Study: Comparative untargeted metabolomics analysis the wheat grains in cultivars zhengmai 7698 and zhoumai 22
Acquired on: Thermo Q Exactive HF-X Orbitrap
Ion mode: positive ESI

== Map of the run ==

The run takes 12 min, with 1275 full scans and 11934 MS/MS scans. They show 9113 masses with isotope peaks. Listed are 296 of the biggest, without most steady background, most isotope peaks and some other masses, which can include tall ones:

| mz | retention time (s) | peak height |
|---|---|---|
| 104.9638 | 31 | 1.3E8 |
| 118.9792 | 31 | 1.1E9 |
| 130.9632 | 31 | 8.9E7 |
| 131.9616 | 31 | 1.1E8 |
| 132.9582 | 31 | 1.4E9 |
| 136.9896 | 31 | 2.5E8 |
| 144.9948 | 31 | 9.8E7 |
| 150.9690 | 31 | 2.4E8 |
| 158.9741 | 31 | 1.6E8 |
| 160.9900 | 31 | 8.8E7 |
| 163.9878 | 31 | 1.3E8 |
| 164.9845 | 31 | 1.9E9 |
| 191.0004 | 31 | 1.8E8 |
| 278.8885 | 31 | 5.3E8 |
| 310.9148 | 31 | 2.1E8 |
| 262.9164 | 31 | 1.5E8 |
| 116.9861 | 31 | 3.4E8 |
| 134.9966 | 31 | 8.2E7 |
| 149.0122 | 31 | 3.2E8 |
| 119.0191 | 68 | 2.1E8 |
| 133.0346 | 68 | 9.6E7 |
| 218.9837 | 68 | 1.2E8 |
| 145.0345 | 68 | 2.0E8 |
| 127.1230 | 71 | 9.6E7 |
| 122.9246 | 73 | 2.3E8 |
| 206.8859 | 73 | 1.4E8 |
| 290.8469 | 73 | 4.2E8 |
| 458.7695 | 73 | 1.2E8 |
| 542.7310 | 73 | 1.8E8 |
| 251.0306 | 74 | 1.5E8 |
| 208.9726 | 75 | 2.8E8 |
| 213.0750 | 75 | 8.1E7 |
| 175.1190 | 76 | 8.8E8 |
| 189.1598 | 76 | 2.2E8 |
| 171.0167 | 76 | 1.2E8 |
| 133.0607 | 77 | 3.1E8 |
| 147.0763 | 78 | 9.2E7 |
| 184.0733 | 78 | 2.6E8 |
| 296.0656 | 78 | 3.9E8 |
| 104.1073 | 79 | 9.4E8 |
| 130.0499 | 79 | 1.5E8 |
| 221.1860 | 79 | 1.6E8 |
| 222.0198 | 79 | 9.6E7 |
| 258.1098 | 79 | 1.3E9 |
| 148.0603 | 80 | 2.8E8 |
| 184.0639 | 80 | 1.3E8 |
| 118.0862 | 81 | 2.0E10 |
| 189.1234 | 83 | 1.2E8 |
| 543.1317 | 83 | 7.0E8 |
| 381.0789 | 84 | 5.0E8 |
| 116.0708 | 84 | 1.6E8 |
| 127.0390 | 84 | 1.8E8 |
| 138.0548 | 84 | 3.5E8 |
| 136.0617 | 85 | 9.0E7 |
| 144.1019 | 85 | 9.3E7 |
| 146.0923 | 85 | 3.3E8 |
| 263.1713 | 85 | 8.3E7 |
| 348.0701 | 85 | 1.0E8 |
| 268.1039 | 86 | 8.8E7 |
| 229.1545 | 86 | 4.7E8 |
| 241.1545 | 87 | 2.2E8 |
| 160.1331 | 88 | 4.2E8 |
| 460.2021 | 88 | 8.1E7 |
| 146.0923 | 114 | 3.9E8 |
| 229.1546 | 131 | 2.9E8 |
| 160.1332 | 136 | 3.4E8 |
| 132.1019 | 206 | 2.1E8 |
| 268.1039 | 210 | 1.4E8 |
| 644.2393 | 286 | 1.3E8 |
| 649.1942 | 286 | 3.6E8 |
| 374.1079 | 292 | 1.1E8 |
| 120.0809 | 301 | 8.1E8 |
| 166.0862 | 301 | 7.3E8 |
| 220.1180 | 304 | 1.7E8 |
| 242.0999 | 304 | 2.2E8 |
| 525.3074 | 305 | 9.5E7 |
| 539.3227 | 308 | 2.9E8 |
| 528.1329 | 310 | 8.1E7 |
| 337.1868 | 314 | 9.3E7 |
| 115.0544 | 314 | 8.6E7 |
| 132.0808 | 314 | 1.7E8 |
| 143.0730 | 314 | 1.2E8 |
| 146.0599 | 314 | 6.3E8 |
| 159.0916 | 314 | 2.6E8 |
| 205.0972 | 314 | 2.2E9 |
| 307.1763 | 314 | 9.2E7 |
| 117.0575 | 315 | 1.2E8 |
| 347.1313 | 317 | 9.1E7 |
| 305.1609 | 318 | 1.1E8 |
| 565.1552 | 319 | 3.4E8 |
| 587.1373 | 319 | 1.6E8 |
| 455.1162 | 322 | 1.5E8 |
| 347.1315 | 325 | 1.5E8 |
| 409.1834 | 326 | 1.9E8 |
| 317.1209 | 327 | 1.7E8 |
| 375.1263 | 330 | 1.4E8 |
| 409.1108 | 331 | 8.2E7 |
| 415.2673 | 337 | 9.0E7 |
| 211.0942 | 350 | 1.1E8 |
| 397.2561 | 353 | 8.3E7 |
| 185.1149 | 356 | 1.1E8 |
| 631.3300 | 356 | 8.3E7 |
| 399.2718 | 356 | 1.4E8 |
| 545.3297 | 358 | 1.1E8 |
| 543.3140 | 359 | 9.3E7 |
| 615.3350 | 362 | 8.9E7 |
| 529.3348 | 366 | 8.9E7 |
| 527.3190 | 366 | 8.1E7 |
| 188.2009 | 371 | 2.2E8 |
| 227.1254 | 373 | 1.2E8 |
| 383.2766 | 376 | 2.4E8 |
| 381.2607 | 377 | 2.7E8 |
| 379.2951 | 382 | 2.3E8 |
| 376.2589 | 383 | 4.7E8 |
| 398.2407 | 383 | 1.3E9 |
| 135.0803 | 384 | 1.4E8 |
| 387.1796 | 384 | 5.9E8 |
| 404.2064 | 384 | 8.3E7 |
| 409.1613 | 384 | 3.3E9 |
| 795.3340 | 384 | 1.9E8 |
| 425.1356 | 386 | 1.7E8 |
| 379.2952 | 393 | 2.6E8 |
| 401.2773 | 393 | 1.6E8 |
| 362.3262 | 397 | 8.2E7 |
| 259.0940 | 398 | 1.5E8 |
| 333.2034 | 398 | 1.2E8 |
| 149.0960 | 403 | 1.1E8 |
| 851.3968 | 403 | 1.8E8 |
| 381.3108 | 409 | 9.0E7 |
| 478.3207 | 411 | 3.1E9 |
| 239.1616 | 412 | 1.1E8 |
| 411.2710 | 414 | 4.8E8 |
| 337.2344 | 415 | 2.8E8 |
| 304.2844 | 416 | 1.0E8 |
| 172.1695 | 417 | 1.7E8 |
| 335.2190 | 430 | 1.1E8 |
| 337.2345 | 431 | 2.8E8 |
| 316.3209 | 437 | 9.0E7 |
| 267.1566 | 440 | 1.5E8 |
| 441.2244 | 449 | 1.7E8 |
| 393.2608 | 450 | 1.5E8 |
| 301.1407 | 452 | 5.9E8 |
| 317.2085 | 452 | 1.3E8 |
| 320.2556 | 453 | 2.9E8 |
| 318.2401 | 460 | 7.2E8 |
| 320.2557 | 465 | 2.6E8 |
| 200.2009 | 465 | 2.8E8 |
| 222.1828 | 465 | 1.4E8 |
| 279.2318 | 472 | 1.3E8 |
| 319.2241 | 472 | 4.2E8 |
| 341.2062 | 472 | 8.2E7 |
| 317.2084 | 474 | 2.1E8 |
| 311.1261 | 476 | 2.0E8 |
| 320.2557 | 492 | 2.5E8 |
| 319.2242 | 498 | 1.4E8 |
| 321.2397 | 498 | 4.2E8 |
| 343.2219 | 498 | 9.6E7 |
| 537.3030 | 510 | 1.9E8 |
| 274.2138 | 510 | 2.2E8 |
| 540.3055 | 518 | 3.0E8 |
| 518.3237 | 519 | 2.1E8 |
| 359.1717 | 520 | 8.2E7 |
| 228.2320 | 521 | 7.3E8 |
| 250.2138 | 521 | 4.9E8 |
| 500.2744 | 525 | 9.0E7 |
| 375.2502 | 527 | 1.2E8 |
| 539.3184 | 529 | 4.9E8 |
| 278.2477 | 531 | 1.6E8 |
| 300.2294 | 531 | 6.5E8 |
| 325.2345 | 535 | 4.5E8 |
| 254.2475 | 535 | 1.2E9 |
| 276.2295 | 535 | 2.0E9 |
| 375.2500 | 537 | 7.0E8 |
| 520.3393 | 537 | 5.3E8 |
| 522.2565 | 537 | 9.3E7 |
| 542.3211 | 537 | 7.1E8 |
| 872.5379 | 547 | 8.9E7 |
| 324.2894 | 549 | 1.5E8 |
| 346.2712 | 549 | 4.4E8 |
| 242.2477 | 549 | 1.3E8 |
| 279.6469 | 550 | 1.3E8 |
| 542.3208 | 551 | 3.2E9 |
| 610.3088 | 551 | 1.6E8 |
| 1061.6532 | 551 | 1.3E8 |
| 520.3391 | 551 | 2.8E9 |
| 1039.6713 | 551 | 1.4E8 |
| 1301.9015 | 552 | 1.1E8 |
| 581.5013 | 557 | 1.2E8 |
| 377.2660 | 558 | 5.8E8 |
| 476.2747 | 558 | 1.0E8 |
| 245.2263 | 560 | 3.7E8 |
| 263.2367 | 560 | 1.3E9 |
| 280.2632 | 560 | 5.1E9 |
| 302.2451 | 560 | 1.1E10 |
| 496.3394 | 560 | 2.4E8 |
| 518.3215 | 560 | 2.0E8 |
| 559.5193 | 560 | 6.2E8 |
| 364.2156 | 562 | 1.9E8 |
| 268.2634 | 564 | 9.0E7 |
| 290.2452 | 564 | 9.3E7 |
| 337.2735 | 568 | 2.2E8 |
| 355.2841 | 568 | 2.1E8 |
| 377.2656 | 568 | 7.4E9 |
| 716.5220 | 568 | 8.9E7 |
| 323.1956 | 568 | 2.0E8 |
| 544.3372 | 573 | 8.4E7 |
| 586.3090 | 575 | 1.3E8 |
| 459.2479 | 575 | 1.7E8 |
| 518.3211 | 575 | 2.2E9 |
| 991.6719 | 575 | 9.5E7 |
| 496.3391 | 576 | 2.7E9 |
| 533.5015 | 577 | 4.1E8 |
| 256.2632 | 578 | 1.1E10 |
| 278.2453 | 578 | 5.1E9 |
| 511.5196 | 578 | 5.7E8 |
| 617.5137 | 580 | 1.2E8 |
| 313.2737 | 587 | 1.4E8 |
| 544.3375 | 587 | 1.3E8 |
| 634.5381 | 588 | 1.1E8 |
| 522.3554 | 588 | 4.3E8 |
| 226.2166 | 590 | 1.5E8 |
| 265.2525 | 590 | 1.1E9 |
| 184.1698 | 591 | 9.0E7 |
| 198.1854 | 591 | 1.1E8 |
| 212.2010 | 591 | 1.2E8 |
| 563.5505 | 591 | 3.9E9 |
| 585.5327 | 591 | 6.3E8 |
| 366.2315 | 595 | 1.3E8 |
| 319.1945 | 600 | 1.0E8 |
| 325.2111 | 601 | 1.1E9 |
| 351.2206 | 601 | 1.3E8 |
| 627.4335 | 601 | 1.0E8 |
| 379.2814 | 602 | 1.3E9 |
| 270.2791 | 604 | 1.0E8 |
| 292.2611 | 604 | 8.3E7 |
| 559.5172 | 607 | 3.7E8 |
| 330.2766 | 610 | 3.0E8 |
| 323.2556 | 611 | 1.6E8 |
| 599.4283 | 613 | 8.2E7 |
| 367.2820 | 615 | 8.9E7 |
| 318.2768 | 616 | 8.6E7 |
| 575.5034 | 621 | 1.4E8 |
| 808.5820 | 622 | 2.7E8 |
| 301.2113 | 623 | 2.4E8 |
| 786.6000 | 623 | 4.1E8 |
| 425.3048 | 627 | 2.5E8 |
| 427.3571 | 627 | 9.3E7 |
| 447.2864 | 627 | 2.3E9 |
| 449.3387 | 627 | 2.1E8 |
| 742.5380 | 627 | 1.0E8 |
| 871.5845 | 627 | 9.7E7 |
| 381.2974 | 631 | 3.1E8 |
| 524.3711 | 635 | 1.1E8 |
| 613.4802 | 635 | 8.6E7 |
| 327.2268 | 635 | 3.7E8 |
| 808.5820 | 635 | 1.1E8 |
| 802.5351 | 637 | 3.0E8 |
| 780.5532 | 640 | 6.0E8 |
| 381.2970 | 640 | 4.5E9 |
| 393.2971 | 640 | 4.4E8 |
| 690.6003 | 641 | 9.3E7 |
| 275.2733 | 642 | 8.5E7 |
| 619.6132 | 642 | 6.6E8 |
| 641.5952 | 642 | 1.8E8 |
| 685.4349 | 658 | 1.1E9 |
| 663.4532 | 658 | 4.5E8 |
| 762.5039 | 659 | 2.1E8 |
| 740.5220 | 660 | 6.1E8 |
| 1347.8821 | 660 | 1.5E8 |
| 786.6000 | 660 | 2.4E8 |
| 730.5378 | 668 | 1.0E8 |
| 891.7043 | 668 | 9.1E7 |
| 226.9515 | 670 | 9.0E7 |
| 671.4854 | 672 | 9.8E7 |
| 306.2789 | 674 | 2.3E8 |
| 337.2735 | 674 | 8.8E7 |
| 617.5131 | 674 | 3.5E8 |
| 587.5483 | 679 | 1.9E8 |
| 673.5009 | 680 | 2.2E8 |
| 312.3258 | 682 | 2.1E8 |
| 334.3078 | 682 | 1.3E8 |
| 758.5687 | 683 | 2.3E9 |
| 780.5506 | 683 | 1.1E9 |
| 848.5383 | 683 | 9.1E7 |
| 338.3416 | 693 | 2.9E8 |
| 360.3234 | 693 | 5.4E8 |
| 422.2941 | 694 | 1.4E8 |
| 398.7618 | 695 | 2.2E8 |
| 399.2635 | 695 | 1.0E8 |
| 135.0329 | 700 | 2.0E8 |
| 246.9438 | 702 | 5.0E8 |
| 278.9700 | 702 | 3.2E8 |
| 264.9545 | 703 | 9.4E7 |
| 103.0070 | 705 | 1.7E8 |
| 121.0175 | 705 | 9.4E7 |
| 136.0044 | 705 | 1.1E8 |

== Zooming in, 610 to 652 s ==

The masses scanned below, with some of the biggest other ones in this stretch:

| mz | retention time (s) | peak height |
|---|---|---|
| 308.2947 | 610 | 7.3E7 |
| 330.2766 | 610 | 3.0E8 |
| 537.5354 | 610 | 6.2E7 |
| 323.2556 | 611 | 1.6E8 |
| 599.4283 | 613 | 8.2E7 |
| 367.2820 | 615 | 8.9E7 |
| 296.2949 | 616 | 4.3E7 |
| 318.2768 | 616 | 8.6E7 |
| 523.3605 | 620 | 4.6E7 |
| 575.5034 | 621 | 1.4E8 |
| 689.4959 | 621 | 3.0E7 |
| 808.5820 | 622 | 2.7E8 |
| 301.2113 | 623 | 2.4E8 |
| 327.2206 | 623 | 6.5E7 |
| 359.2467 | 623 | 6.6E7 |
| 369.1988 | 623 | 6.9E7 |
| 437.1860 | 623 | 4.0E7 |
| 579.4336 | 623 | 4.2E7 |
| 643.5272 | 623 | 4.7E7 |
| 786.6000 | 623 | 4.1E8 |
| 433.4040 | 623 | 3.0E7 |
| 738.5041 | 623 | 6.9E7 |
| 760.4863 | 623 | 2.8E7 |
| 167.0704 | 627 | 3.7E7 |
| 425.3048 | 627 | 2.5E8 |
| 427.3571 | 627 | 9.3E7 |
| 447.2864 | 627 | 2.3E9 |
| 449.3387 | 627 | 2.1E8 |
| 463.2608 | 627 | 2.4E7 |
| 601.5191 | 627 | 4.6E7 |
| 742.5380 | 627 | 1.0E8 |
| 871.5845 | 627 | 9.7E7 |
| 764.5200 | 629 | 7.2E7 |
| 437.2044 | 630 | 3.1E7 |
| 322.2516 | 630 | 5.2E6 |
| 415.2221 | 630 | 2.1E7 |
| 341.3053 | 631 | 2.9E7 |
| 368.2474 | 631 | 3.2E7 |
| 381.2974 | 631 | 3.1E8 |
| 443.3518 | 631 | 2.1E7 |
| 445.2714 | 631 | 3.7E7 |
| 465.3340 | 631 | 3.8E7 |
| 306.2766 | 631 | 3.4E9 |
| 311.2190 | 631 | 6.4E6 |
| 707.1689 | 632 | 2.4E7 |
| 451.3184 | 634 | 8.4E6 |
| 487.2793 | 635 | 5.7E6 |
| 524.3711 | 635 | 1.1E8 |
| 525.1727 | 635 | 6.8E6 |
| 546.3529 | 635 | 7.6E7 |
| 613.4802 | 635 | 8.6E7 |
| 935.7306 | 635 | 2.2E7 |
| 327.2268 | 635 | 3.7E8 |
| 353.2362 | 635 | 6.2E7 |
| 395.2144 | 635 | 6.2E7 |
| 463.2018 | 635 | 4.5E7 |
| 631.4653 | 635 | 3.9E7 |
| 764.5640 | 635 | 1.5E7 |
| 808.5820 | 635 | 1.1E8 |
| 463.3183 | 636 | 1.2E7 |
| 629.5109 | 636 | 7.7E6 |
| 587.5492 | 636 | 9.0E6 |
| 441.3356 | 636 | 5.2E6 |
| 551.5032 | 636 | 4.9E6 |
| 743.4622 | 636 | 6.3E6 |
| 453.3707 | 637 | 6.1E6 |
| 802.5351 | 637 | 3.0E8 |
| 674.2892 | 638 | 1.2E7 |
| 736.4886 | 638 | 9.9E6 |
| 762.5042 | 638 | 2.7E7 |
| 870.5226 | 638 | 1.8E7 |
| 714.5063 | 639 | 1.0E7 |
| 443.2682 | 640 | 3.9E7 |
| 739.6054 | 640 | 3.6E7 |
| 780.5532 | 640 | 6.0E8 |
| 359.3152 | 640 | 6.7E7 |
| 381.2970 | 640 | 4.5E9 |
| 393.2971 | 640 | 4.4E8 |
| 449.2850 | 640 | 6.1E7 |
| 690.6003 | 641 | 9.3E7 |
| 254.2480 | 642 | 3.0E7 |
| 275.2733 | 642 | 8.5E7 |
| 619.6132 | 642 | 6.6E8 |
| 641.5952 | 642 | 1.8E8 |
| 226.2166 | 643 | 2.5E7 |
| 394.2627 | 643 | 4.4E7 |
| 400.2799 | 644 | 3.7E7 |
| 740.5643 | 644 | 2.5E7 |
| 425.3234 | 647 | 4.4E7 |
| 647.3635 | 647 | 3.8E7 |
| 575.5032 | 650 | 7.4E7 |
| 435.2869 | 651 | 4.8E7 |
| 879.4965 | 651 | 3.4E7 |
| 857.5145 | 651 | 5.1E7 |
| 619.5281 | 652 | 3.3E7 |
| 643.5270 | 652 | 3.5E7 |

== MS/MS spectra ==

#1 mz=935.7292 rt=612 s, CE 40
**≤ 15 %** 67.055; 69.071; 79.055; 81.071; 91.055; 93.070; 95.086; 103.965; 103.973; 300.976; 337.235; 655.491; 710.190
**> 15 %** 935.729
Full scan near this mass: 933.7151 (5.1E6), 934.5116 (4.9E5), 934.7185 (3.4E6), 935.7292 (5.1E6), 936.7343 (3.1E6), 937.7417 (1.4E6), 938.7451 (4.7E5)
Best ion formula, uncertain: C57H100NaO8+.
Peak formulas, by exact mass: m/z 67.055 C5H7+; m/z 69.071 C5H9+; m/z 79.055 C6H7+; m/z 81.071 C6H9+; m/z 91.055 C7H7+; m/z 93.070 C7H9+; m/z 95.086 C7H11+; m/z 337.235 C18H34NaO4+; m/z 655.491 C39H68NaO6+; m/z 935.729 C57H100NaO8+ precursor

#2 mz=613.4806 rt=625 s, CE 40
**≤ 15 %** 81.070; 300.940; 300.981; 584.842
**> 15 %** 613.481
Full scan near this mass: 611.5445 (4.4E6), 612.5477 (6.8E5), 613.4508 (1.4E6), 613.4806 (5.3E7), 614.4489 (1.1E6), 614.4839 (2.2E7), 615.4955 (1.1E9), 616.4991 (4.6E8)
Best ion formula, uncertain: C37H66NaO5+. This ion alone may not settle the call.

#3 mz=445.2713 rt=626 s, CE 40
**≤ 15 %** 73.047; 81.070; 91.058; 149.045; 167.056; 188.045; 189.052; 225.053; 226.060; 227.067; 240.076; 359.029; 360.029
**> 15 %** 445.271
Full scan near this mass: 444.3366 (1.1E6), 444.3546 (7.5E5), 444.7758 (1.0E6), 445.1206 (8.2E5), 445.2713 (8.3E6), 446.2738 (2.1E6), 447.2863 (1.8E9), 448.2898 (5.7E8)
Likely formula C28H38O3 ([M+Na]+, ion C28H38NaO3+).
Peak formulas, by exact mass: m/z 81.070 C6H9+; m/z 188.045 C9H9NaO3+•; m/z 189.052 C9H10NaO3+; m/z 225.053 C12H10NaO3+; m/z 226.060 C12H11NaO3+•; m/z 240.076 C13H13NaO3+•; m/z 445.271 C28H38NaO3+ precursor

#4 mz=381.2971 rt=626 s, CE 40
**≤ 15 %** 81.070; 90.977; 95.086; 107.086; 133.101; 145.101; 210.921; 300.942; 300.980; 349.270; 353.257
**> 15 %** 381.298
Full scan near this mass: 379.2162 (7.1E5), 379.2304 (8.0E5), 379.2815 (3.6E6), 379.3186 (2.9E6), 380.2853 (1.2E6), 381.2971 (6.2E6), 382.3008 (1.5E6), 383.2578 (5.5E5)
Likely formula C21H42O4 ([M+Na]+, ion C21H42NaO4+).

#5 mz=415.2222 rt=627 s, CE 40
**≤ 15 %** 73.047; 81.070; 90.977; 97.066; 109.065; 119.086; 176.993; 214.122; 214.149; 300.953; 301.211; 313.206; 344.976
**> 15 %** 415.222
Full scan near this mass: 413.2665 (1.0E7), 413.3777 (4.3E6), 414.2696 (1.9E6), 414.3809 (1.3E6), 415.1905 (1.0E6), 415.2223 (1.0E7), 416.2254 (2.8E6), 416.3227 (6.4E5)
[M+Na]+ of C19H37O6P; probably CPA(16:0/0:0), CCCCCCCCCCCCCCCC(=O)OCC1COP(=O)(O)O1 or a near isomer.
Peak formulas, by exact mass: m/z 81.070 C6H9+; m/z 97.066 C6H9O+; m/z 109.065 C7H9O+; m/z 119.086 C9H11+; m/z 176.993 C3H7NaO5P+; m/z 415.222 C19H37NaO6P+ precursor

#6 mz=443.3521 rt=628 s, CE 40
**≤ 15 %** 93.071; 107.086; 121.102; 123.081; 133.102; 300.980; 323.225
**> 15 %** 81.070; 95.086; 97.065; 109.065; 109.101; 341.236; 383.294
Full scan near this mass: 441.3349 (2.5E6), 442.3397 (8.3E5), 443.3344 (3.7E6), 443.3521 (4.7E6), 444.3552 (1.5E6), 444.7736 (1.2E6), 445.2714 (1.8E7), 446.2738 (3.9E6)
Likely formula C29H46O3 ([M+H]+, ion C29H47O3+).
Chance of each structure for C29H46O3 [M+H]+: C=CC(CCC(C)C1CCC2C3CCC4=CC(=O)CCC4(C)C3CCC12C)(OO)C(C)C (0.26); CC12CCC(=O)C=C1CCC1C2CCC2(C)C(CCCCCCCCCC(=O)O)CCC12 (0.04); Testosterone decanoate, CCCCCCCCCC(=O)OC1CCC2C3CCC4=CC(=O)CCC4(C)C3CCC12C (0.04); CCC(CCC(C)C1CCC2C3CCC4=CC(=O)CCC4(C)C3CCC12C)C(C)C(=O)O (0.03); something else (0.63)
Peak formulas, by exact mass: m/z 81.070 C6H9+; m/z 93.071 C7H9+; m/z 95.086 C7H11+; m/z 97.065 C6H9O+; m/z 107.086 C8H11+; m/z 109.065 C7H9O+; m/z 109.101 C8H13+; m/z 121.102 C9H13+; m/z 123.081 C8H11O+; m/z 133.102 C10H13+; m/z 383.294 C26H39O2+ (C3H8O lost)

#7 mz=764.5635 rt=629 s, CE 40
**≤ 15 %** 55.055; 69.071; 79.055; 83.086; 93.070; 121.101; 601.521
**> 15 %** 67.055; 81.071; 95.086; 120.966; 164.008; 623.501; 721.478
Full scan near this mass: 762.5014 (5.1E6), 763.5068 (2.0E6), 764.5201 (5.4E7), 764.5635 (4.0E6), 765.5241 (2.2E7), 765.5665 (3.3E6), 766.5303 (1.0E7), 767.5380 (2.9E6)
Fragments with one fitting formula: 121.101 C9H13+, 95.086 C7H11+, 93.070 C7H9+, 83.086 C6H11+, 81.071 C6H9+, 79.055 C6H7+, 69.071 C5H9+, 67.055 C5H7+, 55.055 C4H7+. The spectrum may be mixed.

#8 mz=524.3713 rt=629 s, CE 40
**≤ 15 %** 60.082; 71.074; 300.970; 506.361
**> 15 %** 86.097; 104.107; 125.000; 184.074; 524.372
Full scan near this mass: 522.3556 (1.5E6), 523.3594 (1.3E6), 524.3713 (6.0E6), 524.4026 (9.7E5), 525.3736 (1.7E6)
Lipid: LPC 18:0 (C26H54NO7P, [M+H]+). Branching and the place of the chain on the backbone are not determined.
Peak formulas, by exact mass: m/z 60.082 C3H10N+; m/z 86.097 C5H12N+; m/z 104.107 C5H14NO+; m/z 125.000 C2H6O4P+; m/z 184.074 C5H15NO4P+; m/z 506.361 C26H53NO6P+ (H2O lost); m/z 524.372 C26H55NO7P+ precursor

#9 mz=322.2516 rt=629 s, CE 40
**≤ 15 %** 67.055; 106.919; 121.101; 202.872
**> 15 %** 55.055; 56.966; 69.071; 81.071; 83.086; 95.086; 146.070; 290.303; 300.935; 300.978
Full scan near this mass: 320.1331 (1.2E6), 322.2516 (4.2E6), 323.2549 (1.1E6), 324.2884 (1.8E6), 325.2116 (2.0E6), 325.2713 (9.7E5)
Fragments with one fitting formula: 121.101 C9H13+, 95.086 C7H11+, 83.086 C6H11+, 81.071 C6H9+, 69.071 C5H9+, 67.055 C5H7+, 55.055 C4H7+.

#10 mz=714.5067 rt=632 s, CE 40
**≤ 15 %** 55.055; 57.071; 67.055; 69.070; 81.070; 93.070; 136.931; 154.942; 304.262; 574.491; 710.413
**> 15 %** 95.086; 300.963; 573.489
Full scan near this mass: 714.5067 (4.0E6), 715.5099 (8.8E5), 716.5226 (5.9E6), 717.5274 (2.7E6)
Lipid: PE 34:3 (C39H72NO8P, [M+H]+). Sum composition; the individual chains are not resolved.
Peak formulas, by exact mass: m/z 55.055 C4H7+; m/z 57.071 C4H9+; m/z 67.055 C5H7+; m/z 69.070 C5H9+; m/z 81.070 C6H9+; m/z 93.070 C7H9+; m/z 95.086 C7H11+; m/z 573.489 C37H65O4+

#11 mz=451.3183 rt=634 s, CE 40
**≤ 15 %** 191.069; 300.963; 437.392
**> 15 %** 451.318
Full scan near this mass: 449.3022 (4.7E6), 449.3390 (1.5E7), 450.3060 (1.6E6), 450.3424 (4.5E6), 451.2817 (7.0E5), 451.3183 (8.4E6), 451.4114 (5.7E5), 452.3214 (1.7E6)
Best ion formula, uncertain: C28H44NaO3+.

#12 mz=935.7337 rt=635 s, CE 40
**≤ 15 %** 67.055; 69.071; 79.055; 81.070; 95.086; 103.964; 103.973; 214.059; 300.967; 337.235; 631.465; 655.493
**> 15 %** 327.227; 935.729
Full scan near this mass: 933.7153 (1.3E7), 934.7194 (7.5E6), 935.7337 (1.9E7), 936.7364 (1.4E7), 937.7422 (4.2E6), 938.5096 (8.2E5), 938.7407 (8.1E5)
Best ion formula, uncertain: C57H100NaO8+.
Peak formulas, by exact mass: m/z 67.055 C5H7+; m/z 69.071 C5H9+; m/z 79.055 C6H7+; m/z 81.070 C6H9+; m/z 95.086 C7H11+; m/z 337.235 C18H34NaO4+; m/z 935.729 C57H100NaO8+ precursor

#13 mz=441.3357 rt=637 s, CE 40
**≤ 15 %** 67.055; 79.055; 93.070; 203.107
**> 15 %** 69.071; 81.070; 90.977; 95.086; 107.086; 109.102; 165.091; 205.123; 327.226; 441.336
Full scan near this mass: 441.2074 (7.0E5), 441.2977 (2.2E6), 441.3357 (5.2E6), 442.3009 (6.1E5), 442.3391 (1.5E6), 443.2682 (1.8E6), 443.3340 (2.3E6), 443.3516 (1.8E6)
Likely formula C29H44O3 ([M+H]+, ion C29H45O3+). Likely class: Prenol lipids.
Chance of each structure for C29H44O3 [M+H]+: Vatiquinone, CC(C)=CCCC(C)=CCCC(C)=CCCC(C)(O)CCC1=C(C)C(=O)C(C)=C(C)C1=O (0.41); 13'-hydroxy-alpha-tocotrienol, CC(=CCCC(C)=CCCC(C)=CCCC1(C)CCc2c(C)c(O)c(C)c(C)c2O1)CO (0.13); CC(C)=CCCC(C)=CCCC(C)=CCCC1(C)CCc2c(CO)c(O)c(C)c(C)c2O1 (0.06); something else (0.40)
Peak formulas, by exact mass: m/z 67.055 C5H7+; m/z 69.071 C5H9+; m/z 79.055 C6H7+; m/z 81.070 C6H9+; m/z 93.070 C7H9+; m/z 95.086 C7H11+; m/z 107.086 C8H11+; m/z 109.102 C8H13+; m/z 165.091 C10H13O2+; m/z 203.107 C13H15O2+; m/z 205.123 C13H17O2+; m/z 441.336 C29H45O3+ precursor

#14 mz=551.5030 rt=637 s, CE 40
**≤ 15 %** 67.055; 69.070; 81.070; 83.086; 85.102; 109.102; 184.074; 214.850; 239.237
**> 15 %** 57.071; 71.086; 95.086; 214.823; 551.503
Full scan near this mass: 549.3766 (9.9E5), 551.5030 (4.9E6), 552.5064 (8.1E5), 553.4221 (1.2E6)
Best ion formula, uncertain: C35H67O4+.
Peak formulas, by exact mass: m/z 57.071 C4H9+; m/z 67.055 C5H7+; m/z 69.070 C5H9+; m/z 71.086 C5H11+; m/z 81.070 C6H9+; m/z 83.086 C6H11+; m/z 85.102 C6H13+; m/z 95.086 C7H11+; m/z 109.102 C8H13+; m/z 239.237 C16H31O+; m/z 551.503 C35H67O4+ precursor

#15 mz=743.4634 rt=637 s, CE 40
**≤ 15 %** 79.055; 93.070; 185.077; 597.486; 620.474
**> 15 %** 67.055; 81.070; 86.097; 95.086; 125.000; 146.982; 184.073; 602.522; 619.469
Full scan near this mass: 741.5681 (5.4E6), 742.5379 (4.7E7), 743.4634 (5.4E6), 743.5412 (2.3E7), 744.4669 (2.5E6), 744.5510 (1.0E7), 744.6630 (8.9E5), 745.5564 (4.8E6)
Fragments with one fitting formula: 95.086 C7H11+, 93.070 C7H9+, 86.097 C5H12N+, 81.070 C6H9+, 79.055 C6H7+, 67.055 C5H7+. The spectrum may be mixed.

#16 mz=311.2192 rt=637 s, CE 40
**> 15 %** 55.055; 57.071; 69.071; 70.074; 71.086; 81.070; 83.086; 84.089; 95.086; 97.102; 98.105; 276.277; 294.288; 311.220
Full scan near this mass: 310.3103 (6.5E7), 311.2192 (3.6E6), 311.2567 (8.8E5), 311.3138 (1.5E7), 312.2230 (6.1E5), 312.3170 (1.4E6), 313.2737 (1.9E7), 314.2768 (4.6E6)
Best ion formula, uncertain: C16H32NaO4+. The spectrum may be mixed.
Peak formulas, by exact mass: m/z 55.055 C4H7+; m/z 57.071 C4H9+; m/z 69.071 C5H9+; m/z 71.086 C5H11+; m/z 81.070 C6H9+; m/z 83.086 C6H11+; m/z 95.086 C7H11+; m/z 97.102 C7H13+; m/z 311.220 C16H32NaO4+ precursor

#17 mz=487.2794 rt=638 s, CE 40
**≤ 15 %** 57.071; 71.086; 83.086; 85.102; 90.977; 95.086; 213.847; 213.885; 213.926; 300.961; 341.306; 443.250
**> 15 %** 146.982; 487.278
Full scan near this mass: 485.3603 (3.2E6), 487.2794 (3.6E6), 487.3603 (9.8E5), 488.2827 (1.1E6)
Likely formula C23H45O7P ([M+Na]+, ion C23H45NaO7P+).
Chance of each structure for C23H45O7P [M+Na]+: CCCCCCCCCCCCCCCCCC(=O)OCC(O)COP1(=O)OCCO1 (in silico) (0.12); C=COP(=O)(O)OCC(CO)OC(=O)CCCCCCCCCCCCCCCCC (0.08); something else (0.80)
Peak formulas, by exact mass: m/z 57.071 C4H9+; m/z 71.086 C5H11+; m/z 83.086 C6H11+; m/z 85.102 C6H13+; m/z 95.086 C7H11+; m/z 146.982 C2H5NaO4P+; m/z 341.306 C21H41O3+; m/z 487.278 C23H45NaO7P+ precursor

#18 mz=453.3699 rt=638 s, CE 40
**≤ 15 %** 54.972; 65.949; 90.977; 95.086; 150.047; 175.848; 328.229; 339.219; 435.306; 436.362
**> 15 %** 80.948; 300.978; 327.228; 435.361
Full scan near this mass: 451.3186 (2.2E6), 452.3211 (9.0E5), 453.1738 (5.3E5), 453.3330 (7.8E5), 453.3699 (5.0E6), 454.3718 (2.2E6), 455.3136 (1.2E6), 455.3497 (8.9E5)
Neutral losses: H2O to 435.361. Fragments with one fitting formula: 95.086 C7H11+.

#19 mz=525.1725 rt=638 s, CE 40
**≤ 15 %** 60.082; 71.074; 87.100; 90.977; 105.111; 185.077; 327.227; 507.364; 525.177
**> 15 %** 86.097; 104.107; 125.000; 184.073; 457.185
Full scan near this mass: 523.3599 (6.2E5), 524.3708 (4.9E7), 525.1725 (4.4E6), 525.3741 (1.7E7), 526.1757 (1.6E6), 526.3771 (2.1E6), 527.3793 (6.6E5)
Fragments with one fitting formula: 104.107 C5H14NO+, 86.097 C5H12N+, 60.082 C3H10N+. Possible markers: 104.107 (choline). The spectrum may be mixed.

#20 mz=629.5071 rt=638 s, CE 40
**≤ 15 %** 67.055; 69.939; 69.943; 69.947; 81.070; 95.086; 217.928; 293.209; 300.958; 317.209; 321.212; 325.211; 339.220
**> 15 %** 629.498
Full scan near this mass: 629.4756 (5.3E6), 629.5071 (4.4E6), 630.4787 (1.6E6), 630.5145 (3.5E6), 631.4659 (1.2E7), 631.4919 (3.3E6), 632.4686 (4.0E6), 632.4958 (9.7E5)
Likely inorganic or metal-containing ion. A better scan would help confirm this. The spectrum may be mixed.

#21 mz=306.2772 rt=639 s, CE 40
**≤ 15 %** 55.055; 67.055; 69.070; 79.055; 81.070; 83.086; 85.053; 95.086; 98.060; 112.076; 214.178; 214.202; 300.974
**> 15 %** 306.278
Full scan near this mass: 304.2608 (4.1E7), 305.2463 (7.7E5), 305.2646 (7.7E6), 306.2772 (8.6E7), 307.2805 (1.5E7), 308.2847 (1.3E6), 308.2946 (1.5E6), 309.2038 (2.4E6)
Fragments with one fitting formula: 112.076 C6H10NO+, 98.060 C5H8NO+, 95.086 C7H11+, 83.086 C6H11+, 81.070 C6H9+, 79.055 C6H7+, 69.070 C5H9+, 67.055 C5H7+, 55.055 C4H7+. Candidate ion formulas, none certain: C18H37NNaO+, score 0.11.

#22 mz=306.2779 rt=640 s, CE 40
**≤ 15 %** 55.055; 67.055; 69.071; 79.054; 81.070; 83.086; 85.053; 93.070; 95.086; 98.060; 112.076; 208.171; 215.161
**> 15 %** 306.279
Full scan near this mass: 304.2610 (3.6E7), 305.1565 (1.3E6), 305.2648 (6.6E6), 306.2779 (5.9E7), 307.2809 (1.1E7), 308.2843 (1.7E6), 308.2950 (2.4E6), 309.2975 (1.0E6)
Likely formula C20H35NO ([M+H]+, ion C20H36NO+).
Peak formulas, by exact mass: m/z 55.055 C4H7+; m/z 67.055 C5H7+; m/z 69.071 C5H9+; m/z 79.054 C6H7+; m/z 81.070 C6H9+; m/z 83.086 C6H11+; m/z 93.070 C7H9+; m/z 95.086 C7H11+; m/z 98.060 C5H8NO+; m/z 112.076 C6H10NO+; m/z 208.171 C13H22NO+ (C7H14 lost); m/z 306.279 C20H36NO+ precursor

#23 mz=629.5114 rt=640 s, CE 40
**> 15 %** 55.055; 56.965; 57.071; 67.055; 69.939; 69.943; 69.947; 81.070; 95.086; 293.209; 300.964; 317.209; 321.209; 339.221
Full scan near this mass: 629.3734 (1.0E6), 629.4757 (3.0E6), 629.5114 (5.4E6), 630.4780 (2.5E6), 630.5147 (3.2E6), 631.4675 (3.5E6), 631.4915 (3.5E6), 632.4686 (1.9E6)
Best ion formula, uncertain: C38H70NaO5+.

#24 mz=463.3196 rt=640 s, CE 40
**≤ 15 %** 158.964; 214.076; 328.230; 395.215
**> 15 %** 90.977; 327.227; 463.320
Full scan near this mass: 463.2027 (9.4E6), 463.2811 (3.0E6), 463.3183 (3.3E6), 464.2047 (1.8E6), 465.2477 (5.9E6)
Best ion formula, uncertain: C29H44NaO3+. This ion alone may not settle the call. The spectrum may be mixed.

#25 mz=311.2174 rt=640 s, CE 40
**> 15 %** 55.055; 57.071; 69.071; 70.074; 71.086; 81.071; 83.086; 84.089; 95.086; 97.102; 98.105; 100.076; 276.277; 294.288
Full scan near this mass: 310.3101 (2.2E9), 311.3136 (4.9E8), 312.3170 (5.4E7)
Best ion formula, uncertain: C16H32NaO4+. The spectrum may be mixed.
Peak formulas, by exact mass: m/z 55.055 C4H7+; m/z 57.071 C4H9+; m/z 69.071 C5H9+; m/z 71.086 C5H11+; m/z 81.071 C6H9+; m/z 83.086 C6H11+; m/z 95.086 C7H11+; m/z 97.102 C7H13+

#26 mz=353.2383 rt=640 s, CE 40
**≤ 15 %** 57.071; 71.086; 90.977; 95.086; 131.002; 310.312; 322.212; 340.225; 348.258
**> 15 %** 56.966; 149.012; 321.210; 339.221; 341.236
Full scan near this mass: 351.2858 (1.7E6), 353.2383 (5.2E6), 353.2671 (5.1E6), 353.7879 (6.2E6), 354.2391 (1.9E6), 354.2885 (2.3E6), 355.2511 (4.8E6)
Fragments with one fitting formula: 95.086 C7H11+, 71.086 C5H11+, 57.071 C4H9+. The spectrum may be mixed.

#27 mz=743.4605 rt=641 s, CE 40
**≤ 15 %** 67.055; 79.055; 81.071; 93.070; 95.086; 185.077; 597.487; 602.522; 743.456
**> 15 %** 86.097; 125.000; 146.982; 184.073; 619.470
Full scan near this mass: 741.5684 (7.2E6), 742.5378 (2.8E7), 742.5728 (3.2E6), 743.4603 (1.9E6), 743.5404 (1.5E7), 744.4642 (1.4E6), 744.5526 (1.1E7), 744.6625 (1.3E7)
Fragments with one fitting formula: 95.086 C7H11+, 93.070 C7H9+, 86.097 C5H12N+, 81.071 C6H9+, 67.055 C5H7+. The spectrum may be mixed.

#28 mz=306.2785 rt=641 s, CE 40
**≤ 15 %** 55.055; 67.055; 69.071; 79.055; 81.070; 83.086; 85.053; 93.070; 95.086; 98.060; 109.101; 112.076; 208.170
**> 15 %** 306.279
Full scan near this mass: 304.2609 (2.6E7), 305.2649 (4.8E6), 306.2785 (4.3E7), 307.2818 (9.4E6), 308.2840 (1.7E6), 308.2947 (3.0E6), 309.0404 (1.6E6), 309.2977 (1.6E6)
Likely formula C20H35NO ([M+H]+, ion C20H36NO+).
Peak formulas, by exact mass: m/z 55.055 C4H7+; m/z 67.055 C5H7+; m/z 69.071 C5H9+; m/z 79.055 C6H7+; m/z 81.070 C6H9+; m/z 83.086 C6H11+; m/z 93.070 C7H9+; m/z 95.086 C7H11+; m/z 98.060 C5H8NO+; m/z 109.101 C8H13+; m/z 112.076 C6H10NO+; m/z 208.170 C13H22NO+ (C7H14 lost); m/z 306.279 C20H36NO+ precursor

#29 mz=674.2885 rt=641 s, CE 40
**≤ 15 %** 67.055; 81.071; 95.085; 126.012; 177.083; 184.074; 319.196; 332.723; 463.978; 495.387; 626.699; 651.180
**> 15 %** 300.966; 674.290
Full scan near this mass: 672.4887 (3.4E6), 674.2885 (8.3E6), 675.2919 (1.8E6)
Fragments with one fitting formula: 95.085 C7H11+, 81.071 C6H9+, 67.055 C5H7+.

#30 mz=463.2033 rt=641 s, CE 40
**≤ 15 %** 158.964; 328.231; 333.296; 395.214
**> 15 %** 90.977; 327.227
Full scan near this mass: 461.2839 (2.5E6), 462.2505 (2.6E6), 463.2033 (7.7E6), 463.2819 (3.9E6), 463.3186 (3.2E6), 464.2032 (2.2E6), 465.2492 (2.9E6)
Unknown.

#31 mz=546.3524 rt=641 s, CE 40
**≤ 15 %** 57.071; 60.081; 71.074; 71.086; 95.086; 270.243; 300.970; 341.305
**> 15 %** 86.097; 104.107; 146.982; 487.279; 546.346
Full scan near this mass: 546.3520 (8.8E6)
This mass peaks at the same time as that of scan 8, and together they fit one molecule, C26H54NO7P, as [M+H]+ there and [M+Na]+ here. The ion is then C26H54NNaO7P+.
Peak formulas, by exact mass: m/z 57.071 C4H9+; m/z 86.097 C5H12N+; m/z 104.107 C5H14NO+; m/z 146.982 C2H5NaO4P+; m/z 270.243 C16H32NO2+; m/z 341.305 C21H41O3+

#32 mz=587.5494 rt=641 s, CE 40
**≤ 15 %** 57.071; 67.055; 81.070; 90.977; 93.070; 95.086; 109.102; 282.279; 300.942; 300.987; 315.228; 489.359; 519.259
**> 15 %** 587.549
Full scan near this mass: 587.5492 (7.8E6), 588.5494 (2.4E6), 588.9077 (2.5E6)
Best ion formula, uncertain: C36H72N2NaO2+. This ion alone may not settle the call.
Peak formulas, by exact mass: m/z 57.071 C4H9+; m/z 67.055 C5H7+; m/z 81.070 C6H9+; m/z 93.070 C7H9+; m/z 95.086 C7H11+; m/z 109.102 C8H13+; m/z 282.279 C18H36NO+; m/z 587.549 C36H72N2NaO2+ precursor

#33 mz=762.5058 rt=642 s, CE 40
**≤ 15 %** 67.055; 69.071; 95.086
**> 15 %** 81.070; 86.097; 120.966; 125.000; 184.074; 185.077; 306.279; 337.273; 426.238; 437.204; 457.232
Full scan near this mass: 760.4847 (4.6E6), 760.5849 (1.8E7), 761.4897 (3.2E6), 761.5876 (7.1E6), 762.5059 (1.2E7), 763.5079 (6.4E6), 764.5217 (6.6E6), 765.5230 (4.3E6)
Best ion formula, uncertain: C41H74NNaO8P+.
Peak formulas, by exact mass: m/z 67.055 C5H7+; m/z 69.071 C5H9+; m/z 81.070 C6H9+; m/z 86.097 C5H12N+; m/z 95.086 C7H11+; m/z 306.279 C18H37NNaO+; m/z 337.273 C19H38NaO3+; m/z 426.238 C20H38NNaO5P+; m/z 457.232 C21H39NaO7P+

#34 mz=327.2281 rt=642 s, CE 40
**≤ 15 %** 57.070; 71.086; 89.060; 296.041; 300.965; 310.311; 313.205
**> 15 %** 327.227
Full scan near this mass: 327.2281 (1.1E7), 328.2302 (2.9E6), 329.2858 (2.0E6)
Fragments with one fitting formula: 89.060 C4H9O2+, 71.086 C5H11+, 57.070 C4H9+. Possible markers: 89.060 (polyethylene glycol unit).

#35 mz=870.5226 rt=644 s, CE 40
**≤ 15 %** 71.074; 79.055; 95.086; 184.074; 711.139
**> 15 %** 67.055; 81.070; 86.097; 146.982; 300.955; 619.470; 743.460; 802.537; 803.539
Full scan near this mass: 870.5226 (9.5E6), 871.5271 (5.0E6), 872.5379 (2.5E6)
Fragments with one fitting formula: 95.086 C7H11+, 86.097 C5H12N+, 81.070 C6H9+, 79.055 C6H7+, 67.055 C5H7+.

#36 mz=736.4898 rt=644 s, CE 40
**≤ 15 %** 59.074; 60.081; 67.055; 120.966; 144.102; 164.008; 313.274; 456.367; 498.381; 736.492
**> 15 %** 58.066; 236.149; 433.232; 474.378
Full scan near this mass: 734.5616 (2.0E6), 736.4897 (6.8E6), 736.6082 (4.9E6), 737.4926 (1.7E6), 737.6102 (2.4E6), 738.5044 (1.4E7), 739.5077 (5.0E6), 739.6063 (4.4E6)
This mass peaks at the same time as that of scan 10, and the two masses fit one molecule, C39H72NO8P, as [M+H]+ there and [M+Na]+ here. So this ion is probably C39H72NNaO8P+.
Peak formulas, by exact mass: m/z 58.066 C3H8N+; m/z 60.081 C3H10N+; m/z 67.055 C5H7+; m/z 144.102 C7H14NO2+; m/z 164.008 C2H8NNaO4P+; m/z 236.149 C10H22NO5+; m/z 313.274 C19H37O3+; m/z 456.367 C24H51NNaO5+; m/z 736.492 C39H72NNaO8P+ precursor

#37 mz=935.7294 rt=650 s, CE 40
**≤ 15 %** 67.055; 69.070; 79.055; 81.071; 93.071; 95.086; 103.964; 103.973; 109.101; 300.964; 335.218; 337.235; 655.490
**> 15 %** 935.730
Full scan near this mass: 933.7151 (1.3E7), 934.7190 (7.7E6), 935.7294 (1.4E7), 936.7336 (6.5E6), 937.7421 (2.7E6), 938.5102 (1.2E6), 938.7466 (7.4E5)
Best ion formula, uncertain: C57H100NaO8+.
Peak formulas, by exact mass: m/z 67.055 C5H7+; m/z 69.070 C5H9+; m/z 79.055 C6H7+; m/z 81.071 C6H9+; m/z 93.071 C7H9+; m/z 95.086 C7H11+; m/z 109.101 C8H13+; m/z 337.235 C18H34NaO4+; m/z 655.490 C39H68NaO6+; m/z 935.730 C57H100NaO8+ precursor

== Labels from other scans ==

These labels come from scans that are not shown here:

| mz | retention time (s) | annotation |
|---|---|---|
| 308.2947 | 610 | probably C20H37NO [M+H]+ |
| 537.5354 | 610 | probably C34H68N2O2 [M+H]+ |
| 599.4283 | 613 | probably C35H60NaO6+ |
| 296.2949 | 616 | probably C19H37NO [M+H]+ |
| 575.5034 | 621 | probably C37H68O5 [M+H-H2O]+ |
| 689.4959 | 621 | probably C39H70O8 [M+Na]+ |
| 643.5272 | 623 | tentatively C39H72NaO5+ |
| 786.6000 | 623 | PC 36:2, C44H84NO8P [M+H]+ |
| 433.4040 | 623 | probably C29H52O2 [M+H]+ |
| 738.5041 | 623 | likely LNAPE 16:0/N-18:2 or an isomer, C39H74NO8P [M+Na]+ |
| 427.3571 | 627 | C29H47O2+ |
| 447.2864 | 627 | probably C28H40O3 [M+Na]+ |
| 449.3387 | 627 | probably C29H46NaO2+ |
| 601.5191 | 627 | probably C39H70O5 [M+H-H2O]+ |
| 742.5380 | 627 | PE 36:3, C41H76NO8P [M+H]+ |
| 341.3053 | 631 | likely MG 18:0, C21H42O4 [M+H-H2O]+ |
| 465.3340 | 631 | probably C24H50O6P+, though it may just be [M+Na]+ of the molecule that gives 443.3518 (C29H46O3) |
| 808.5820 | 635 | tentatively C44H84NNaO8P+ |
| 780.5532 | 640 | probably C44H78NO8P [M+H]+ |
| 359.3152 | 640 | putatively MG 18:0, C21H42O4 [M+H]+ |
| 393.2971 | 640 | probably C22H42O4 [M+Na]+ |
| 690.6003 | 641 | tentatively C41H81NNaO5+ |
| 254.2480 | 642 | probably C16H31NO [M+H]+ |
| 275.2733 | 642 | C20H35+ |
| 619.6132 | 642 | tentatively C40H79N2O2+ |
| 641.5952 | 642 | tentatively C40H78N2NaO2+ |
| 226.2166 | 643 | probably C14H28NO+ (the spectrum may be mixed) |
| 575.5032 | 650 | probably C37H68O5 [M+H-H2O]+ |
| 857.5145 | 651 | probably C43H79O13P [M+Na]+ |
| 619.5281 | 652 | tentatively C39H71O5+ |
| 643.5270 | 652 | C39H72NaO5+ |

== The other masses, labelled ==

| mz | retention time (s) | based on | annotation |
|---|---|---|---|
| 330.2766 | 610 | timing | probably [M+Na]+ of the molecule that gives 308.2947 (C20H37NO) |
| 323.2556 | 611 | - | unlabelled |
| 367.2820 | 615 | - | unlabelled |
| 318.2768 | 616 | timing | probably [M+Na]+ of the molecule that gives 296.2949 (C19H37NO) |
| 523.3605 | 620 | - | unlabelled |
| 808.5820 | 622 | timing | probably [M+Na]+ of the molecule that gives 786.6000 (PC 36:2) |
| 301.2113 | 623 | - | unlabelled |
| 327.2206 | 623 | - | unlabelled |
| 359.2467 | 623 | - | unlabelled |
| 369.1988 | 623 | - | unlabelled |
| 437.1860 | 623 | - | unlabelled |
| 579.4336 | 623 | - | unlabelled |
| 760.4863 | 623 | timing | probably [M+2Na-H]+ of the molecule that gives 738.5041 (likely LNAPE 16:0/N-18:2 or an isomer) |
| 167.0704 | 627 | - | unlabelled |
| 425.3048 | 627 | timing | probably [M+H]+ of the molecule that gives 447.2864 (C28H40O3) |
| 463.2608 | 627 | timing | probably [M+K]+ of the molecule that gives 447.2864 (C28H40O3) |
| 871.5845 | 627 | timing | probably [2M+Na]+ of the molecule that gives 447.2864 (C28H40O3) |
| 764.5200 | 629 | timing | probably [M+Na]+ of the molecule that gives 742.5380 (PE 36:3) |
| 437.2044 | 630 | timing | probably [M+2Na-H]+ of the molecule that gives 415.2221 (likely CPA(16:0/0:0) or an isomer) |
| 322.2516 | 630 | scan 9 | unlabelled |
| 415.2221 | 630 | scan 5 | likely CPA(16:0/0:0) or an isomer, C19H37O6P [M+Na]+ |
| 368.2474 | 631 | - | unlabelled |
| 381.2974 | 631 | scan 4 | probably C21H42O4 [M+Na]+ |
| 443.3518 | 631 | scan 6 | probably C29H46O3 [M+H]+ |
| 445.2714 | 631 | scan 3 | probably C28H38O3 [M+Na]+ |
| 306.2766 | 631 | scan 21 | unlabelled |
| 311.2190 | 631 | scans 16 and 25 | tentatively C16H32NaO4+ (the spectrum may be mixed) |
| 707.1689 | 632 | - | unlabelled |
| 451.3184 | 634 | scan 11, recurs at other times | tentatively C28H44NaO3+ (perhaps background, or a peak's tail) |
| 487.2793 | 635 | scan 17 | probably C23H45O7P [M+Na]+ |
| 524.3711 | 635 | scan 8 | LPC 18:0, C26H54NO7P [M+H]+ |
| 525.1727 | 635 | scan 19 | unlabelled |
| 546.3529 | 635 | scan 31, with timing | probably [M+Na]+ of the molecule that gives 524.3711 (LPC 18:0) |
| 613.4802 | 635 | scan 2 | tentatively C37H66NaO5+ |
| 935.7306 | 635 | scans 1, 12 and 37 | tentatively C57H100NaO8+ |
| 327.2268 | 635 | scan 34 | unlabelled |
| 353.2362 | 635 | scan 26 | unlabelled |
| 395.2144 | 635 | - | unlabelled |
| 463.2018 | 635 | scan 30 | unlabelled |
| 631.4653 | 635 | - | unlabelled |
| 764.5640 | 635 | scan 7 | unlabelled |
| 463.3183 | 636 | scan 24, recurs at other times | tentatively C29H44NaO3+ (the spectrum may be mixed) (perhaps background, or a peak's tail) |
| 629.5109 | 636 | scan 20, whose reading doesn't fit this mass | unlabelled |
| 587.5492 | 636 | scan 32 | tentatively C36H72N2NaO2+ |
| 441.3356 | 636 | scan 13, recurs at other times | probably C29H44O3 [M+H]+ (perhaps background, or a peak's tail) |
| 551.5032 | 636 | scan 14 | tentatively C35H67O4+ |
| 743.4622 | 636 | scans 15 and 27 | unlabelled |
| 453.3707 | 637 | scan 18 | unlabelled |
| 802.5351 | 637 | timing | probably [M+Na]+ of the molecule that gives 780.5532 (C44H78NO8P) |
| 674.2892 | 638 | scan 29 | unlabelled |
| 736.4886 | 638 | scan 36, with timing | probably [M+Na]+ of the molecule that gives 714.5063 (PE 34:3) |
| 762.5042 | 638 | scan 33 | tentatively C41H74NNaO8P+ |
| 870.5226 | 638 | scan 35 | unlabelled |
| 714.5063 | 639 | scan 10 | PE 34:3, C39H72NO8P [M+H]+ |
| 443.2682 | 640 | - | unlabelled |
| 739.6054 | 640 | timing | probably [2M+Na]+ of the molecule that gives 359.3152 (putatively MG 18:0) |
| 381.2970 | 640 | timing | probably [M+Na]+ of the molecule that gives 359.3152 (putatively MG 18:0) |
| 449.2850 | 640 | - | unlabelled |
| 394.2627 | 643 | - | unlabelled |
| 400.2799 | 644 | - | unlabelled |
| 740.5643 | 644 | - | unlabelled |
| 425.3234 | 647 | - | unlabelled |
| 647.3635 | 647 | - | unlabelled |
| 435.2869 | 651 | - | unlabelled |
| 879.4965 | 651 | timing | probably [M+2Na-H]+ of the molecule that gives 857.5145 (C43H79O13P) |

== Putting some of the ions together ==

- At 610 s, 2 masses probably come from one molecule, C20H37NO: 308.2947 [M+H]+ and 330.2766 [M+Na]+.
- At 616 s, 2 masses probably come from one molecule, C19H37NO: 296.2949 [M+H]+ and 318.2768 [M+Na]+.
- At 623 s, 2 masses probably come from one molecule, PC 36:2 (C44H84NO8P): 786.6000 [M+H]+ and 808.5820 [M+Na]+.
- At 623 s, 2 masses probably come from one molecule, likely LNAPE 16:0/N-18:2 or an isomer (C39H74NO8P): 738.5041 [M+Na]+ and 760.4863 [M+2Na-H]+.
- At 627 s, 2 masses probably come from one molecule, PE 36:3 (C41H76NO8P): 742.5380 [M+H]+ and 764.5200 [M+Na]+.
- At 627 s, 4 masses probably come from one molecule, C28H40O3: 447.2864 [M+Na]+, 425.3048 [M+H]+, 463.2608 [M+K]+ and 871.5845 [2M+Na]+.
- At 630 s, 2 masses probably come from one molecule, likely CPA(16:0/0:0) or an isomer (C19H37O6P): 415.2221 [M+Na]+ and 437.2044 [M+2Na-H]+.
- At 635 s, 2 masses probably come from one molecule, LPC 18:0 (C26H54NO7P): 524.3711 [M+H]+ and 546.3529 [M+Na]+.
- At 639 s, 2 masses probably come from one molecule, PE 34:3 (C39H72NO8P): 714.5063 [M+H]+ and 736.4886 [M+Na]+.
- At 640 s, 2 masses probably come from one molecule, C44H78NO8P: 780.5532 [M+H]+ and 802.5351 [M+Na]+.
- At 640 s, 3 masses probably come from one molecule, putatively MG 18:0 (C21H42O4): 359.3152 [M+H]+, 381.2970 [M+Na]+ and 739.6054 [2M+Na]+.
- At 651 s, 2 masses probably come from one molecule, C43H79O13P: 857.5145 [M+Na]+ and 879.4965 [M+2Na-H]+.